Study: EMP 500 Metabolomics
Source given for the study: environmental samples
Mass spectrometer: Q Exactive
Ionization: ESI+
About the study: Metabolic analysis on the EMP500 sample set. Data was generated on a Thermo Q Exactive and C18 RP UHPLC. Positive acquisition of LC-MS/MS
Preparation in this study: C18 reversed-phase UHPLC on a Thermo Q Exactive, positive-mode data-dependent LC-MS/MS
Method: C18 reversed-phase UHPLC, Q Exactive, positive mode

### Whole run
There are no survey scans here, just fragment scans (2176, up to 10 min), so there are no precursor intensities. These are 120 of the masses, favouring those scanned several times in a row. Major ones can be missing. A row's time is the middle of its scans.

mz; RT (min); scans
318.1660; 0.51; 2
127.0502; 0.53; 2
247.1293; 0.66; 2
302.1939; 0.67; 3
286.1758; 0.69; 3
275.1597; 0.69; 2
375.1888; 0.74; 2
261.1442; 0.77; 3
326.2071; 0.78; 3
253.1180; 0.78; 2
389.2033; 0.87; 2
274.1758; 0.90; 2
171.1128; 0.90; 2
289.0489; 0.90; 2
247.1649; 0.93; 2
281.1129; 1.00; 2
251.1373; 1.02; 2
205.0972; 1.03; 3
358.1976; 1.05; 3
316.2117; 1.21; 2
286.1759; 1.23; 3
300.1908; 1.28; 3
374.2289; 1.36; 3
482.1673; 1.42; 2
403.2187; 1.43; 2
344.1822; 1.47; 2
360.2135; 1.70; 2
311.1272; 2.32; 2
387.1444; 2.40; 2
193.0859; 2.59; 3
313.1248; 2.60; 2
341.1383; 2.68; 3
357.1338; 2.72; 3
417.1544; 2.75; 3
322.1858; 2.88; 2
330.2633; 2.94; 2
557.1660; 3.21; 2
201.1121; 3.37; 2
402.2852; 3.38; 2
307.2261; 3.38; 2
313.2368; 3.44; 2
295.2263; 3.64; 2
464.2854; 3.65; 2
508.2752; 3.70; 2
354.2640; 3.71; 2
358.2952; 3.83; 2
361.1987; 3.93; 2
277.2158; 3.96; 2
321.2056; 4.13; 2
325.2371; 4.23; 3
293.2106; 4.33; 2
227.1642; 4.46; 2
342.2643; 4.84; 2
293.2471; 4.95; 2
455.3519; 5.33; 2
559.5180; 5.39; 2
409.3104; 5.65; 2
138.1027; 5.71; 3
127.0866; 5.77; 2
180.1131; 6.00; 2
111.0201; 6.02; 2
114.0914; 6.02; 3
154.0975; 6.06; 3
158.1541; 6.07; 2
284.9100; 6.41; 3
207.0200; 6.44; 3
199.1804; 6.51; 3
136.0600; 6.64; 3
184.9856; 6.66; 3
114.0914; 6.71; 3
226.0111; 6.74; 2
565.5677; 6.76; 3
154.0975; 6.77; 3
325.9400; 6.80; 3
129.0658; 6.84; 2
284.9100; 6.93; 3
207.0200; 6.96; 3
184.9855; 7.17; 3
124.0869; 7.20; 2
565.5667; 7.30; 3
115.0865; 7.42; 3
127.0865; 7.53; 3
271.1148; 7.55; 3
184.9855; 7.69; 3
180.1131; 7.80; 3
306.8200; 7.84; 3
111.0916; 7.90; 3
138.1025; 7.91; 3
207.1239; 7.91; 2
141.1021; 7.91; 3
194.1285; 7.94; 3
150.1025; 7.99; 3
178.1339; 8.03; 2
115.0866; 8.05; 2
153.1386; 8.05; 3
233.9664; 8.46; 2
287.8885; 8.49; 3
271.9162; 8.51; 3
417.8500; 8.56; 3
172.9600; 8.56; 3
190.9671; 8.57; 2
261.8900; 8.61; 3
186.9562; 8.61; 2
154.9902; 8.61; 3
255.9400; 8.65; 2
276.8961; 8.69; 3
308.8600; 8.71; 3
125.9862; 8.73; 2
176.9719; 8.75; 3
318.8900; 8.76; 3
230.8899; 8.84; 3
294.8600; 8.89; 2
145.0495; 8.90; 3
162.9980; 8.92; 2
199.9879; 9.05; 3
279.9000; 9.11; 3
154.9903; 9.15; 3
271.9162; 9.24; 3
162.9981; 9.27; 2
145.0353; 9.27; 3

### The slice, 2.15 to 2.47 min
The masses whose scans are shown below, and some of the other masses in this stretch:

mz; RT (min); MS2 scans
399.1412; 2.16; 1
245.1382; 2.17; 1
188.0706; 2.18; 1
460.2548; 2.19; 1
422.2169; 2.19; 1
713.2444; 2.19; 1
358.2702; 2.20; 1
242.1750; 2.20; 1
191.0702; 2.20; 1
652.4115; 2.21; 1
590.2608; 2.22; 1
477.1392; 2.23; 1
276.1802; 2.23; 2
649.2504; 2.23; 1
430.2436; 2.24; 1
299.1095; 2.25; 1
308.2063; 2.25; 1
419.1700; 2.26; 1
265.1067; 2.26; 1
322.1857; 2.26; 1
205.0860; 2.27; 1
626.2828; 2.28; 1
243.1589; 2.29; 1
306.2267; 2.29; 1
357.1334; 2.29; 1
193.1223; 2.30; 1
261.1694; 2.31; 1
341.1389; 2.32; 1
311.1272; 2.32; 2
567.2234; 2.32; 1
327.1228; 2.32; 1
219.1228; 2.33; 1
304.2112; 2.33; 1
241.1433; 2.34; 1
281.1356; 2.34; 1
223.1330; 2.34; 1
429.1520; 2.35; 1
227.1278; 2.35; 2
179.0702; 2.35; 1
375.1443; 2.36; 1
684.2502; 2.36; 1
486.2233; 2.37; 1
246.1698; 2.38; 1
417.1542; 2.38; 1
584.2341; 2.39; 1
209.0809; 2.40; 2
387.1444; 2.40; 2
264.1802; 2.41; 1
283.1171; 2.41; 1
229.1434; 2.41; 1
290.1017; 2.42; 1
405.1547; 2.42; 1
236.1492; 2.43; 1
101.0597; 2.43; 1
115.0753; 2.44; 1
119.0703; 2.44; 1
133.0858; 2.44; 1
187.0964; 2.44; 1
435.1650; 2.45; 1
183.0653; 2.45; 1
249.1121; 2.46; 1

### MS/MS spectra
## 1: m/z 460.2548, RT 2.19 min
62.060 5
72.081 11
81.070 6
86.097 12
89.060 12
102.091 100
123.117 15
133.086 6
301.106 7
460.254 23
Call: Tentative composition C22H38NO9+. This scan alone may not settle the call. (p = 0.73).
Peak assignments:
  62.060: C2H8NO+
  72.081: C4H10N+
  81.070: C6H9+
  86.097: C5H12N+
  89.060: C4H9O2+
  102.091: C5H12NO+
  123.117: C9H15+
  133.086: C6H13O3+
  460.254: precursor
Structure candidates for C22H37NO9 [M+H]+, most likely first:
  0.13 COC(=O)CCC(=O)OC1CC(C)(C)N(CCOC(=O)CCC(=O)OCCO)C(C)(C)C1 (in silico)
  0.87 something else

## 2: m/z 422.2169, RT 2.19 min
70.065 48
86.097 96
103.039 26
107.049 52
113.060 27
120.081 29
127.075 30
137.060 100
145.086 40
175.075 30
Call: Tentative composition C22H32NO7+. (p = 0.78).
Peak assignments:
  70.065: C4H8N+
  86.097: C5H12N+
  103.039: C4H7O3+
  107.049: C7H7O+
  113.060: C6H9O2+
  120.081: C8H10N+
  127.075: C7H11O2+
  137.060: C8H9O2+
  145.086: C7H13O3+
  175.075: C11H11O2+

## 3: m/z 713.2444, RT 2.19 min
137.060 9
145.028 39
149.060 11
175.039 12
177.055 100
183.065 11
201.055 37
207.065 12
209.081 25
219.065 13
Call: Tentative composition C36H41O15+. (p = 0.55).
Peak assignments:
  137.060: C8H9O2+
  145.028: C9H5O2+
  149.060: C9H9O2+
  175.039: C10H7O3+
  177.055: C10H9O3+
  183.065: C9H11O4+
  201.055: C12H9O3+
  207.065: C11H11O4+
  209.081: C11H13O4+
  219.065: C12H11O4+

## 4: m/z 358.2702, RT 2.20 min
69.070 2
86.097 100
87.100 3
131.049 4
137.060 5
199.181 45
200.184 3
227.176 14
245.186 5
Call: Likely formula C18H35N3O4 ([M+H]+, ion C18H36N3O4+). (p = 0.99).
Peak assignments:
  86.097: C5H12N+
  131.049: C9H7O+
  137.060: C8H9O2+
  199.181: C11H23N2O+
  227.176: C12H23N2O2+
  245.186: C12H25N2O3+
Structure candidates for C18H35N3O4 [M+H]+, most likely first:
  0.15 Leu-leu-leu, CC(C)CC(N)C(=O)NC(CC(C)C)C(=O)NC(CC(C)C)C(=O)O
  0.04 Ile-Ile-Ile, CCC(C)C(N)C(=O)NC(C(=O)NC(C(=O)O)C(C)CC)C(C)CC
  0.81 something else

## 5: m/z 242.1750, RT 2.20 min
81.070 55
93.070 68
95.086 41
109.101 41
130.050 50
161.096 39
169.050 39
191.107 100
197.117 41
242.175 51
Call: Tentative composition C13H24NO3+. (p = 0.86).
Peak assignments:
  81.070: C6H9+
  93.070: C7H9+
  95.086: C7H11+
  109.101: C8H13+
  130.050: C5H8NO3+
  161.096: C11H13O+
  197.117: C11H17O3+
  242.175: precursor

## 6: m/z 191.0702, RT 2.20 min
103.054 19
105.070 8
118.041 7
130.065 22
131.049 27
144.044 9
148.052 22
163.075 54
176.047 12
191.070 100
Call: Composition C11H11O3+; not identified further. (p = 1.00).
Peak assignments:
  103.054: C8H7+
  105.070: C8H9+
  118.041: C8H6O+•
  131.049: C9H7O+
  148.052: C9H8O2+•
  163.075: C10H11O2+
  176.047: C10H8O3+•
  191.070: precursor

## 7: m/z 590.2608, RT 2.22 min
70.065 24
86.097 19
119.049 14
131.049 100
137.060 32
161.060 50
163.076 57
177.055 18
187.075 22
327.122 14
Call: Composition C30H40NO11+; not identified further. (p = 1.00).
Peak assignments:
  119.049: C8H7O+
  131.049: C9H7O+
  137.060: C8H9O2+
  161.060: C10H9O2+
  163.076: C10H11O2+
  177.055: C10H9O3+
  187.075: C12H11O2+
  327.122: C19H19O5+

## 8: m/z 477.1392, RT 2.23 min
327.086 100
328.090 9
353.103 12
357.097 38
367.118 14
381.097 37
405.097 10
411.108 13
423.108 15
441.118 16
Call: [M+H]+ of C23H24O11; probably COc1cc(-c2cc(=O)c3c(O)c(C4OC(CO)C(O)C(O)C4O)c(OC)cc3o2)ccc1O or a near isomer. (p = 0.81).
Peak assignments:
  327.086: C18H15O6+
  353.103: C20H17O6+
  357.097: C19H17O7+
  367.118: C21H19O6+
  381.097: C21H17O7+
  405.097: C23H17O7+
  411.108: C22H19O8+
  423.108: C23H19O8+
  441.118: C23H21O9+

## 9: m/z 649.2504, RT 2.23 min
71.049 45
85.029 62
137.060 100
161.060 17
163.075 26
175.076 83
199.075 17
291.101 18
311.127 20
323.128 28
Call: Composition C32H41O14+; not identified further. (p = 1.00).
Peak assignments:
  71.049: C4H7O+
  85.029: C4H5O2+
  137.060: C8H9O2+
  161.060: C10H9O2+
  163.075: C10H11O2+
  175.076: C11H11O2+
  199.075: C13H11O2+
  291.101: C19H15O3+
  311.127: C19H19O4+
  323.128: C20H19O4+

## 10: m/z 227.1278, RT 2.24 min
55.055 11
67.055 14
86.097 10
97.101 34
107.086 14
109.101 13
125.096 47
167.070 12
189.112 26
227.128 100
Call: Small ions: 125.096 C8H13O+, 109.101 C8H13+, 107.086 C8H11+, 97.101 C7H13+, 86.097 C5H12N+, 67.055 C5H7+, 55.055 C4H7+. Possible markers: 86.097 (leucine or isoleucine immonium).

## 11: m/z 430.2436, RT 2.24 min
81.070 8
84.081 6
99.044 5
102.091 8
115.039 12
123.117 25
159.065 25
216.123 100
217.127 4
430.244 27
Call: [M+H]+ of C21H35NO8, probably COC(=O)CCC(=O)OCCN1C(C)(C)CC(OC(=O)CCC(=O)OC)CC1(C)C. (p = 0.78). Likely class: Carboxylic acids and derivatives.
Peak assignments:
  81.070: C6H9+
  84.081: C5H10N+ tetrahydropyridinium (piperidine type)
  99.044: C5H7O2+
  102.091: C5H12NO+
  115.039: C5H7O3+
  123.117: C9H15+
  159.065: C7H11O4+
  216.123: C10H18NO4+
  430.244: precursor
Structure candidates for C21H35NO8 [M+H]+, most likely first:
  0.78 COC(=O)CCC(=O)OCCN1C(C)(C)CC(OC(=O)CCC(=O)OC)CC1(C)C
  0.22 something else

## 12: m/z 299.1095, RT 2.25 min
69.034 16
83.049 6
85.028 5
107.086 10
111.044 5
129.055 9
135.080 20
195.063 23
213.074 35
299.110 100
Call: Tentatively 3R-[3R-(3R-Hydroxybutyryloxy)-butyryloxy)buteric acid, CC(O)CC(=O)OC(C)CC(=O)OC(C)CC(=O)O (C12H20O7, [M+Na]+). (p = 0.69).
Peak assignments:
  69.034: C4H5O+
  83.049: C5H7O+
  85.028: C4H5O2+
  107.086: C8H11+
  111.044: C6H7O2+
  129.055: C6H9O3+
  135.080: C9H11O+
  195.063: C8H12NaO4+
  213.074: C8H14NaO5+
  299.110: precursor
Structure candidates for C12H20O7 [M+Na]+, most likely first:
  0.69 3R-[3R-(3R-Hydroxybutyryloxy)-butyryloxy)buteric acid, CC(O)CC(=O)OC(C)CC(=O)OC(C)CC(=O)O
  0.31 something else

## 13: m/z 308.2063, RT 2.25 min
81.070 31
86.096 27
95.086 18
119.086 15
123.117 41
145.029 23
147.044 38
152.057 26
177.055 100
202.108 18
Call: Tentative composition C14H30NO6+. Another ion of the same compound would help confirm this. (p = 0.63).
Peak assignments:
  81.070: C6H9+
  86.096: C5H12N+
  95.086: C7H11+
  119.086: C9H11+
  123.117: C9H15+
  147.044: C9H7O2+

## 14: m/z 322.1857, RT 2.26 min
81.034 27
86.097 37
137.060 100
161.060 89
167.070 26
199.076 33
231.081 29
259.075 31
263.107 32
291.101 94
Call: Composition C14H28NO7+; not identified further. This scan alone may not settle the call. (p = 0.97).
Peak assignments:
  81.034: C5H5O+
  137.060: C8H9O2+
  161.060: C10H9O2+
  167.070: C9H11O3+

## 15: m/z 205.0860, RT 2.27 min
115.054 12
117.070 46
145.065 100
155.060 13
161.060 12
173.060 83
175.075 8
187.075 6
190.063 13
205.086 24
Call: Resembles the [M+H-H2O]+ spectrum of Sinapyl alcohol (COc1cc(C=CCO)cc(OC)c1O, m/z 193.0859); the precursor differs by +C. Ion formula C12H13O3+. The formula is firmer than the structure.
Peak assignments:
  115.054: C9H7+
  117.070: C9H9+
  145.065: C10H9O+
  161.060: C10H9O2+
  173.060: C11H9O2+
  190.063: C11H10O3+•
  205.086: precursor

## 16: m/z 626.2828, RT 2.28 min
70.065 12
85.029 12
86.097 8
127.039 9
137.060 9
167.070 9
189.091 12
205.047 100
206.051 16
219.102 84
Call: Tentative composition C30H44NO13+. This scan alone may not settle the call. (p = 0.56).
Peak assignments:
  85.029: C4H5O2+
  127.039: C6H7O3+
  137.060: C8H9O2+
  167.070: C9H11O3+
  189.091: C12H13O2+
  219.102: C13H15O3+

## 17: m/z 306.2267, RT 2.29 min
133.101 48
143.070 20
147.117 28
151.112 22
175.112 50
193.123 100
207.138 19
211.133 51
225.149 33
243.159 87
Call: Tentative composition C15H32NO5+. (p = 0.69).
Peak assignments:
  133.101: C10H13+
  143.070: C7H11O3+
  147.117: C11H15+
  151.112: C10H15O+
  175.112: C12H15O+
  193.123: C12H17O2+
  207.138: C13H19O2+
  211.133: C12H19O3+
  225.149: C13H21O3+
  243.159: C13H23O4+

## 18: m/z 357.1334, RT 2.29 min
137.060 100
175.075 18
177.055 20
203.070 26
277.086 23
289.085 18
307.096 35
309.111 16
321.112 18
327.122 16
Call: Composition C20H21O6+; not identified further. (p = 1.00).
Peak assignments:
  137.060: C8H9O2+
  175.075: C11H11O2+
  177.055: C10H9O3+
  203.070: C12H11O3+
  277.086: C18H13O3+
  289.085: C19H13O3+
  307.096: C19H15O4+
  309.111: C19H17O4+
  321.112: C20H17O4+
  327.122: C19H19O5+

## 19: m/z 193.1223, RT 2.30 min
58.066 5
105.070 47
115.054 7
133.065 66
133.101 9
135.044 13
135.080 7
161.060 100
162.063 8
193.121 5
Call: Composition C12H17O2+; not identified further. (p = 0.99).
Peak assignments:
  105.070: C8H9+
  115.054: C9H7+
  133.065: C9H9O+
  133.101: C10H13+
  135.044: C8H7O2+
  135.080: C9H11O+
  193.121: precursor

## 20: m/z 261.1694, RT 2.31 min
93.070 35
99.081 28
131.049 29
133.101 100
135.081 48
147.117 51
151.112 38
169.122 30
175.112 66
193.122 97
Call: Small ions: 147.117 C11H15+, 99.081 C6H11O+.

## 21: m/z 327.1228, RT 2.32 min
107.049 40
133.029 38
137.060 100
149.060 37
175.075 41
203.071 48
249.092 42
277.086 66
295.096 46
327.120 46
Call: The ion is best explained as C19H19O5+.
Peak assignments:
  107.049: C7H7O+
  133.029: C8H5O2+
  137.060: C8H9O2+
  149.060: C9H9O2+
  175.075: C11H11O2+
  203.071: C12H11O3+
  249.092: C17H13O2+
  277.086: C18H13O3+
  295.096: C18H15O4+
  327.120: precursor

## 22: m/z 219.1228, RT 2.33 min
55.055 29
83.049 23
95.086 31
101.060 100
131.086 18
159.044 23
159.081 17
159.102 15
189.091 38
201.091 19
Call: Tentative composition C10H19O5+. (p = 0.79).
Peak assignments:
  55.055: C4H7+
  83.049: C5H7O+
  95.086: C7H11+
  101.060: C5H9O2+
  159.102: C8H15O3+

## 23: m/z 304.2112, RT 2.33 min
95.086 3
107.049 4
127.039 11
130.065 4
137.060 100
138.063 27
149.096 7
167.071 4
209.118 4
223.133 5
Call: Tentative composition C15H30NO5+. This scan alone may not settle the call. (p = 0.78).
Peak assignments:
  127.039: C6H7O3+
  137.060: C8H9O2+
  149.096: C10H13O+
  223.133: C13H19O3+

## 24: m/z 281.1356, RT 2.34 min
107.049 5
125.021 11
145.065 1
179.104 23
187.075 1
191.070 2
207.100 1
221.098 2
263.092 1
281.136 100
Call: Tentative composition C13H22NaO5+. (p = 0.66).
Peak assignments:
  107.049: C7H7O+
  125.021: C4H6NaO3+
  145.065: C10H9O+
  179.104: C9H16NaO2+
  207.100: C10H16NaO3+
  281.136: precursor

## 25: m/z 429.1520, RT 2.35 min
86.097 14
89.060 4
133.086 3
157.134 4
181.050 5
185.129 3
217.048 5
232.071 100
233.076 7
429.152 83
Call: Small ions: 86.097 C5H12N+.

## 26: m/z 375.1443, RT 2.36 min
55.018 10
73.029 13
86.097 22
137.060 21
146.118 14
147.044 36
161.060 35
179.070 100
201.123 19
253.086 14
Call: Small ions: 86.097 C5H12N+, 73.029 C3H5O2+, 55.018 C3H3O+. Possible markers: 86.097 (leucine or isoleucine immonium).

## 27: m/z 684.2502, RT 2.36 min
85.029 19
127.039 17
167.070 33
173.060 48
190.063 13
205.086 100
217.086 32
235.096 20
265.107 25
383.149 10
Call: Likely formula C31H38O16 ([M+NH4]+, ion C31H42NO16+). (p = 0.98). Likely class: Lignan glycosides.
Peak assignments:
  85.029: C4H5O2+
  127.039: C6H7O3+
  167.070: C9H11O3+
  173.060: C11H9O2+
  190.063: C11H10O3+•
  205.086: C12H13O3+
  217.086: C13H13O3+
  235.096: C13H15O4+
  265.107: C14H17O5+
  383.149: C22H23O6+
Structure candidates for C31H38O16 [M+NH4]+, most likely first:
  0.22 COc1cc(C2OCC3C(c4cc(OC)c(OC5OC(COC(=O)CC(=O)O)C(O)C(O)C5O)c(OC)c4)OCC23)cc(OC)c1O (in silico)
  0.78 something else

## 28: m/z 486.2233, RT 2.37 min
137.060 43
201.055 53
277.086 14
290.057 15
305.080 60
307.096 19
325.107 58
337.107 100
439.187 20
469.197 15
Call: Tentative composition C25H32N3O7+. (p = 0.77).
Peak assignments:
  137.060: C8H9O2+
  201.055: C12H9O3+
  277.086: C18H13O3+
  307.096: C19H15O4+
  325.107: C19H17O5+
  337.107: C20H17O5+
  439.187: C24H27N2O6+
  469.197: C25H29N2O7+
Structure candidates for C25H31N3O7 [M+H]+, most likely first:
  0.15 COc1cc(C2Oc3c(OC)cc(C=CC(=O)NCCCCNC(N)=O)cc3C2CO)ccc1O
  0.85 something else

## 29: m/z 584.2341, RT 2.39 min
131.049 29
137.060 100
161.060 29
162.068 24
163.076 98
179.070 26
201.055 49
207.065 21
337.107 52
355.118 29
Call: Likely formula C27H34O13 ([M+NH4]+, ion C27H38NO13+). (p = 1.00).
Peak assignments:
  131.049: C9H7O+
  137.060: C8H9O2+
  161.060: C10H9O2+
  162.068: C10H10O2+•
  163.076: C10H11O2+
  179.070: C10H11O3+
  201.055: C12H9O3+
  207.065: C11H11O4+

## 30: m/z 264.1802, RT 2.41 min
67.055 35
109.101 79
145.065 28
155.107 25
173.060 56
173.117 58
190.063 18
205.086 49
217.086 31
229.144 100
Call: Likely formula C12H22O5 ([M+NH4]+, ion C12H26NO5+). This scan alone may not settle the call. (p = 0.83).
Peak assignments:
  67.055: C5H7+
  109.101: C8H13+
  145.065: C10H9O+
  155.107: C9H15O2+
  173.117: C9H17O3+
  229.144: C12H21O4+

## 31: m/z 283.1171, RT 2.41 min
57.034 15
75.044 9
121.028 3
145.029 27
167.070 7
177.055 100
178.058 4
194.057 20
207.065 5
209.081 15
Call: [M+H]+ of C14H18O6; a weak lead is COC(=O)C=Cc1ccc(OCC(O)CO)c(OC)c1 or something close to it. (p = 0.51). Likely class: Cinnamic acids and derivatives.
Peak assignments:
  57.034: C3H5O+
  75.044: C3H7O2+
  145.029: C9H5O2+
  167.070: C9H11O3+
  177.055: C10H9O3+
  194.057: C10H10O4+•
  207.065: C11H11O4+
  209.081: C11H13O4+
Structure candidates for C14H18O6 [M+H]+, most likely first:
  0.35 COC(=O)C=Cc1ccc(OCC(O)CO)c(OC)c1
  0.65 something else

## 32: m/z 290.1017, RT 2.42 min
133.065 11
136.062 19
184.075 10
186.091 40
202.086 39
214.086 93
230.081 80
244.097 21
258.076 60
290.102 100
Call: Composition C15H16NO5+; not identified further. (p = 0.99).
Peak assignments:
  133.065: C9H9O+
  184.075: C12H10NO+
  186.091: C12H12NO+
  202.086: C12H12NO2+
  214.086: C13H12NO2+
  230.081: C13H12NO3+
  244.097: C14H14NO3+
  258.076: C14H12NO4+
  290.102: precursor

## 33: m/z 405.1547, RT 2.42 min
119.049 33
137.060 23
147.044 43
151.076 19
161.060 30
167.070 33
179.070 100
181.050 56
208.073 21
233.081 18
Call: Likely formula C21H24O8 ([M+H]+, ion C21H25O8+). (p = 0.75).
Peak assignments:
  119.049: C8H7O+
  137.060: C8H9O2+
  147.044: C9H7O2+
  151.076: C9H11O2+
  161.060: C10H9O2+
  167.070: C9H11O3+
  179.070: C10H11O3+
  181.050: C9H9O4+
  208.073: C11H12O4+•
  233.081: C13H13O4+
Structure candidates for C21H24O8 [M+H]+, most likely first:
  0.10 COc1cc(C=CCO)ccc1OC(CO)C(=O)c1cc(OC)c(O)c(OC)c1 (in silico)
  0.07 Nitidanin, COc1cc(C2Oc3cc(C=CCO)cc(OC)c3OC2CO)cc(OC)c1O
  0.05 COc1cc(O)cc(C2OCC3(O)C(c4cc(OC)c(O)c(OC)c4)OCC23)c1
  0.78 something else

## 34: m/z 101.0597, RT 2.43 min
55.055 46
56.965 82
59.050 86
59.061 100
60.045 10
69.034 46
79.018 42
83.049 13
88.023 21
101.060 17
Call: Likely formula C5H8O2 ([M+H]+, ion C5H9O2+). Some main peaks are unassigned, so the spectrum may be mixed.

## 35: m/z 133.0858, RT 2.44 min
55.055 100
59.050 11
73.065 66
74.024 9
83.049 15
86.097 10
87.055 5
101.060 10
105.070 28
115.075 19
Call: Mass differences fit H2O to 115.075, CH4O to 101.060, C2H4O2 to 73.065. Small ions: 115.075 C6H11O2+, 101.060 C5H9O2+, 74.024 C2H4NO2+, 73.065 C4H9O+, 59.050 C3H7O+, 55.055 C4H7+.

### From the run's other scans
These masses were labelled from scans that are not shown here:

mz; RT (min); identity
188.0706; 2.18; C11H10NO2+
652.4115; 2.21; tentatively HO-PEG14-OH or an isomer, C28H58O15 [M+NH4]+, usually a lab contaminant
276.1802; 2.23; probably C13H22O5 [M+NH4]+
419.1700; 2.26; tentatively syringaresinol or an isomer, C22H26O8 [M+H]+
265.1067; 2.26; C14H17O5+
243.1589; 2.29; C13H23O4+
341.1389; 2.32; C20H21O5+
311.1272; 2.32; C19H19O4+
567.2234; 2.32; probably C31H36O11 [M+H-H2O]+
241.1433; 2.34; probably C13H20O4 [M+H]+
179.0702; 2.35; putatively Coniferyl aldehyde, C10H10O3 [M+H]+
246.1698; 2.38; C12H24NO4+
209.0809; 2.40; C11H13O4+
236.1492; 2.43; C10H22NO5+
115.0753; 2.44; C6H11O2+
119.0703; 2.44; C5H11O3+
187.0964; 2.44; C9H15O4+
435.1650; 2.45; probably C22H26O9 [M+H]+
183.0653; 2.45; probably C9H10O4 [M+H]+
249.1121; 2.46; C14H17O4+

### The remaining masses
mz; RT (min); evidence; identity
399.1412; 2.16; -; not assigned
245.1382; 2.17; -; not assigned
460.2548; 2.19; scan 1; tentatively C22H38NO9+
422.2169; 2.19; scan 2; tentatively C22H32NO7+
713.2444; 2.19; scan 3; tentatively C36H41O15+
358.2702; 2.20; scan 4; probably C18H35N3O4 [M+H]+
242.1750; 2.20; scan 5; tentatively C13H24NO3+
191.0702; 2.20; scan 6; C11H11O3+
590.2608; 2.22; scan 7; C30H40NO11+
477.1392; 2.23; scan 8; likely COc1cc(-c2cc(=O)c3c(O)c(C4OC(CO)C(O)C(O)C4O)c(OC)cc3o2)ccc1O or an isomer, C23H24O11 [M+H]+
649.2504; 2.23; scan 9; C32H41O14+
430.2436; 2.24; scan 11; likely COC(=O)CCC(=O)OCCN1C(C)(C)CC(OC(=O)CCC(=O)OC)CC1(C)C, C21H35NO8 [M+H]+, usually a lab contaminant
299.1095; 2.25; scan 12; tentatively 3R-[3R-(3R-Hydroxybutyryloxy)-butyryloxy)buteric acid, C12H20O7 [M+Na]+
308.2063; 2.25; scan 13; tentatively C14H30NO6+
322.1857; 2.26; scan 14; probably C14H28NO7+
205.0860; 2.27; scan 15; C12H13O3+
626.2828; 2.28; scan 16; tentatively C30H44NO13+
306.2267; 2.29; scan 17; tentatively C15H32NO5+
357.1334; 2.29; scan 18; C20H21O6+
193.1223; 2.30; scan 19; C12H17O2+
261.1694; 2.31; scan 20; not assigned
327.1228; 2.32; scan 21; C19H19O5+
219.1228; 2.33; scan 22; tentatively C10H19O5+
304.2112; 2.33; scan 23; tentatively C15H30NO5+
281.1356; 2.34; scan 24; tentatively C13H22NaO5+
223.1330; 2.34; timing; probably [M+H-H2O]+ of the molecule that gives 241.1433 (C13H20O4)
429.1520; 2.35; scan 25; not assigned
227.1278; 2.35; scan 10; not assigned
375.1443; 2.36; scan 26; not assigned
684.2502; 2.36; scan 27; probably C31H38O16 [M+NH4]+
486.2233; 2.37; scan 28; tentatively C25H32N3O7+
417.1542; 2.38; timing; probably [M+H-H2O]+ of the molecule that gives 435.1650 (C22H26O9)
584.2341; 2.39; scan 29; probably C27H34O13 [M+NH4]+
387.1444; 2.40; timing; probably [M+H-H2O]+ of the molecule that gives 405.1547 (C21H24O8)
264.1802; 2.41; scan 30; probably C12H22O5 [M+NH4]+
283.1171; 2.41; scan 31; tentatively COC(=O)C=Cc1ccc(OCC(O)CO)c(OC)c1 or an isomer, C14H18O6 [M+H]+
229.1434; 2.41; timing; probably [M+H-H2O]+ of the molecule that gives 264.1802 (C12H22O5)
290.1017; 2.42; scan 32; C15H16NO5+
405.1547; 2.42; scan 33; probably C21H24O8 [M+H]+
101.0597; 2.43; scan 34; probably C5H8O2 [M+H]+ (the spectrum may be mixed)
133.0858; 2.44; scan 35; not assigned

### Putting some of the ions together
- At 2.34 min, 2 masses probably come from one molecule, C13H20O4: 241.1433 [M+H]+ and 223.1330 [M+H-H2O]+.
- At 2.41 min, 2 masses probably come from one molecule, C12H22O5: 264.1802 [M+NH4]+ and 229.1434 [M+H-H2O]+.
- At 2.42 min, 2 masses probably come from one molecule, C21H24O8: 405.1547 [M+H]+ and 387.1444 [M+H-H2O]+.
- At 2.45 min, 2 masses probably come from one molecule, C22H26O9: 435.1650 [M+H]+ and 417.1542 [M+H-H2O]+.